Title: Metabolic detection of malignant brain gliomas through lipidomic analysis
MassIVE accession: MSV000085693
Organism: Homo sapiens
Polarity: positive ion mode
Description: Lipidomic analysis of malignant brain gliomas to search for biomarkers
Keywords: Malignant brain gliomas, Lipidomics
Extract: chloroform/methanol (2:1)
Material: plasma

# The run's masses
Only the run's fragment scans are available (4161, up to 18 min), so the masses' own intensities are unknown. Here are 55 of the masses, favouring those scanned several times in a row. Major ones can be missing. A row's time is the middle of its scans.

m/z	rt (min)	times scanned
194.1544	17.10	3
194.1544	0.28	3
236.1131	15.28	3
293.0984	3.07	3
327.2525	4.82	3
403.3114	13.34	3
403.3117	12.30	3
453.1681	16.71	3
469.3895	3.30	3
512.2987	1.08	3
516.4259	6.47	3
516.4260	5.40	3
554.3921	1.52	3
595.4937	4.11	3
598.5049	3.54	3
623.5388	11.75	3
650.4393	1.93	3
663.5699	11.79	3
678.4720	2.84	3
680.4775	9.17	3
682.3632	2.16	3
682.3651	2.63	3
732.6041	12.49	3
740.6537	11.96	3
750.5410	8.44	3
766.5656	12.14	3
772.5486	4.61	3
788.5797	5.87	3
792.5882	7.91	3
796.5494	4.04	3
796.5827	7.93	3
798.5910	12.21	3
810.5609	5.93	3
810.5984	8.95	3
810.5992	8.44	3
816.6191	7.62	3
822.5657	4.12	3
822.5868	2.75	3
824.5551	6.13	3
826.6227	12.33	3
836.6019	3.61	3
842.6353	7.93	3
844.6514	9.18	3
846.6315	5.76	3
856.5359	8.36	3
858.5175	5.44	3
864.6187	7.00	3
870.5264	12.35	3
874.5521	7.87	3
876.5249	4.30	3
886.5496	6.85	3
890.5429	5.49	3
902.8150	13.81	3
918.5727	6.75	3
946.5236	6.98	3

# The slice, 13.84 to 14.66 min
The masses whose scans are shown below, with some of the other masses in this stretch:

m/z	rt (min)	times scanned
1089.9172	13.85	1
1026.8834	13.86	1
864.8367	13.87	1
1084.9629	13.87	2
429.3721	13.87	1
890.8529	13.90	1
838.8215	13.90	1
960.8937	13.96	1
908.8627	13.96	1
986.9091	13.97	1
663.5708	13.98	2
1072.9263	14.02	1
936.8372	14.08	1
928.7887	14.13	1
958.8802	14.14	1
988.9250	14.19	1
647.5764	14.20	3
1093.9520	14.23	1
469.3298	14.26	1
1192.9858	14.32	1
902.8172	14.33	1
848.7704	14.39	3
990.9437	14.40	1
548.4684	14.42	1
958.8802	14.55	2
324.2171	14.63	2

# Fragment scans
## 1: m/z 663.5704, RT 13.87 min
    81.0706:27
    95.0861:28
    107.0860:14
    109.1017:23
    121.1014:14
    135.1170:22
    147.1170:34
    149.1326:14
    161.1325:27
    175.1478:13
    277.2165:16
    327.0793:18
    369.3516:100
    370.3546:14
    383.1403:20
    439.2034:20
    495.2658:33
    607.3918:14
C45H75O3+; most likely C45H74O3 as [M+H]+. No structure assigned. Confidence 0.91.
Peaks:
- 369.3516: C27H45+
- 277.2165: C18H29O2+
- 175.1478: C13H19+
- 161.1325: C12H17+
- 149.1326: C11H17+
- 147.1170: C11H15+
- 135.1170: C10H15+
- 121.1014: C9H13+
- 109.1017: C8H13+
- 107.0860: C8H11+
- 95.0861: C7H11+
- 81.0706: C6H9+
Chance of each structure for C45H74O3 [M+H]+:
- 0.10 CCCCCCCc1ccc(CCCCCCC(=O)OC2CCC3(C)C(=CCC4C3CCC3(C)C(C(C)CCCC(C)C)CCC43)C2)o1
- 0.05 CCCCCc1ccc(CCCCCCCCC(=O)OC2CCC3(C)C(=CCC4C3CCC3(C)C(C(C)CCCC(C)C)CCC43)C2)o1
- 0.04 CCCCCc1oc(CCCCCCC(=O)OC2CCC3(C)C(=CCC4C3CCC3(C)C(C(C)CCCC(C)C)CCC43)C2)c(C)c1C
- 0.81 other

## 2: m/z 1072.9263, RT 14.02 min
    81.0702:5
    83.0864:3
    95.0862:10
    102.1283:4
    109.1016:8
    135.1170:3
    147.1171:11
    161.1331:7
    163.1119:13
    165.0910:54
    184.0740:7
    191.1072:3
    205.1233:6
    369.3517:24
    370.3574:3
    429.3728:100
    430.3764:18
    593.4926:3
Small ions: 161.1331 C12H17+, 147.1171 C11H15+, 109.1016 C8H13+, 95.0862 C7H11+, 81.0702 C6H9+.

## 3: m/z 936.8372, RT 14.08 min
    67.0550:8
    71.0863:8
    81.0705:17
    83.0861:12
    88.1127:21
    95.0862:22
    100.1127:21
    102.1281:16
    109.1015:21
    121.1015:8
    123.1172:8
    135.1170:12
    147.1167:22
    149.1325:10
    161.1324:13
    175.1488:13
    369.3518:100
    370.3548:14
Small ions: 135.1170 C10H15+, 123.1172 C9H15+, 121.1015 C9H13+, 109.1015 C8H13+, 102.1281 C6H16N+, 100.1127 C6H14N+, 95.0862 C7H11+, 88.1127 C5H14N+, 83.0861 C6H11+, 81.0705 C6H9+, 71.0863 C5H11+, 67.0550 C5H7+.

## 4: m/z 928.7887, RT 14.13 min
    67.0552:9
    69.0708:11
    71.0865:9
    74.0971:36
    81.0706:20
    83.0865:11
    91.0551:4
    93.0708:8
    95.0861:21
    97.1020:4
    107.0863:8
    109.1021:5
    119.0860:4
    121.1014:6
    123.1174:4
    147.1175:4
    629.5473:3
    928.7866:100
Small ions: 147.1175 C11H15+, 123.1174 C9H15+, 121.1014 C9H13+, 119.0860 C9H11+, 109.1021 C8H13+, 107.0863 C8H11+, 97.1020 C7H13+, 95.0861 C7H11+, 93.0708 C7H9+, 91.0551 C7H7+, 83.0865 C6H11+, 81.0706 C6H9+, 74.0971 C4H12N+, 71.0865 C5H11+, 69.0708 C5H9+, 67.0552 C5H7+.

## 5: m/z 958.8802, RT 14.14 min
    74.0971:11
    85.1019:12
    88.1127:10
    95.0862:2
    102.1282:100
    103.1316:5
Ion formula C61H116NO6+; adduct and structure open. Confidence 0.97. Class: Glycerolipids. This scan alone may not settle the call.
Peaks:
- 85.1019: C6H13+

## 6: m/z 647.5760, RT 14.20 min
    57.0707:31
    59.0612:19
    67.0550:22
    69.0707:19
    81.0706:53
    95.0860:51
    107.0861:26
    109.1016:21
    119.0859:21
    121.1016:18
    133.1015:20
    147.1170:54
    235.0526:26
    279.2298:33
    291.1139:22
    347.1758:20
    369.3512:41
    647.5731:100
Small ions: 147.1170 C11H15+, 133.1015 C10H13+, 121.1016 C9H13+, 119.0859 C9H11+, 109.1016 C8H13+, 107.0861 C8H11+, 95.0860 C7H11+, 81.0706 C6H9+, 69.0707 C5H9+, 67.0550 C5H7+, 59.0612 C2H7N2+, 57.0707 C4H9+.

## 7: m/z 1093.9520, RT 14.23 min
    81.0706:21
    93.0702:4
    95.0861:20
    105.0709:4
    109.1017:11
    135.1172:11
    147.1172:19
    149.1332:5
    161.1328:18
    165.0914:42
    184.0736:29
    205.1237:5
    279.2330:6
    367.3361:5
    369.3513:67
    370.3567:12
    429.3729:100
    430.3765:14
Small ions: 161.1328 C12H17+, 147.1172 C11H15+, 135.1172 C10H15+, 109.1017 C8H13+, 95.0861 C7H11+, 81.0706 C6H9+.

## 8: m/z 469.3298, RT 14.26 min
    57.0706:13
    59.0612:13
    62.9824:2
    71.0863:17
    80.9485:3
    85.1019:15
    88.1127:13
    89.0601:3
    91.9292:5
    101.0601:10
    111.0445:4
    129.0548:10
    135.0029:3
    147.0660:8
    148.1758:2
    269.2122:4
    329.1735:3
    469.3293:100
Best ion formula, uncertain: C28H46NaO4+. Another ion of the same compound would help confirm this. Confidence 0.66.
Peaks:
- 469.3293: C28H46NaO4+ (precursor)
- 329.1735: C18H26NaO4+
- 269.2122: C16H29O3+
- 147.0660: C6H11O4+
- 129.0548: C6H9O3+
- 111.0445: C6H7O2+
- 101.0601: C5H9O2+
- 85.1019: C6H13+
- 71.0863: C5H11+
- 57.0706: C4H9+

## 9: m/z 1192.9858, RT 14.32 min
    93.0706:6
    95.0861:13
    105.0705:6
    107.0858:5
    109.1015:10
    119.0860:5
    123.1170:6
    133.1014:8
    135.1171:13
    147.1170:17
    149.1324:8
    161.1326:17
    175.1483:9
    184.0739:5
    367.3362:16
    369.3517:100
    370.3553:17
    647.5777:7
Small ions: 147.1170 C11H15+, 135.1171 C10H15+, 133.1014 C10H13+, 123.1170 C9H15+, 119.0860 C9H11+, 109.1015 C8H13+, 107.0858 C8H11+, 105.0705 C8H9+, 95.0861 C7H11+, 93.0706 C7H9+.

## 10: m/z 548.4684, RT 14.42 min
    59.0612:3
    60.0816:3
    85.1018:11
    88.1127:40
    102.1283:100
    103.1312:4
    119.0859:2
Small ions: 102.1283 C6H16N+, 88.1127 C5H14N+, 85.1018 C6H13+. Tentative formulas, best first: C34H62NO4+, score 0.79.

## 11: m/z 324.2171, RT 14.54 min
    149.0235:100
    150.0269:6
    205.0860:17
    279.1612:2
Tentatively 2-O-(3-methylbutyl) 1-O-pentyl benzene-1,2-dicarboxylate, CCCCCOC(=O)c1ccccc1C(=O)OCCC(C)C or a related isomer (C18H26O4, [M+NH4]+). Confidence 0.51.
Peaks:
- 149.0235: C8H5O3+

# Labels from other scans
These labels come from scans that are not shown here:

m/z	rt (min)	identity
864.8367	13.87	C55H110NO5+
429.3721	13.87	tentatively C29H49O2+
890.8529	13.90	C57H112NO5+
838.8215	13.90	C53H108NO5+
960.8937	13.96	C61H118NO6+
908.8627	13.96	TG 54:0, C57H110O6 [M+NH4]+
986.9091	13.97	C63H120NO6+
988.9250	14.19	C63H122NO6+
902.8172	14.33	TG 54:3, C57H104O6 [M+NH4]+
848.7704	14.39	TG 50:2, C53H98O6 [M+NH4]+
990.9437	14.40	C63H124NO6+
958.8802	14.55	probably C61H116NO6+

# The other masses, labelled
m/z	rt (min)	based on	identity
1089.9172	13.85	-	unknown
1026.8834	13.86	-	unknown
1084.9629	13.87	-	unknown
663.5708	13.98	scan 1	probably C45H74O3 [M+H]+
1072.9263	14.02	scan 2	unknown
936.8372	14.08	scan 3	unknown
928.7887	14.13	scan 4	unknown
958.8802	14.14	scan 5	probably C61H116NO6+
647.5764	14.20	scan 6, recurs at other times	unknown (perhaps background, or a peak's tail)
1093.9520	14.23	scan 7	unknown
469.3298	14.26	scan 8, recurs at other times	tentatively C28H46NaO4+ (perhaps background, or a peak's tail)
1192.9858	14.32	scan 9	unknown
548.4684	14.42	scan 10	unknown
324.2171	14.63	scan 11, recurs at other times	tentatively 2-O-(3-methylbutyl) 1-O-pentyl benzene-1,2-dicarboxylate or an isomer, C18H26O4 [M+NH4]+, usually a lab contaminant (perhaps background, or a peak's tail)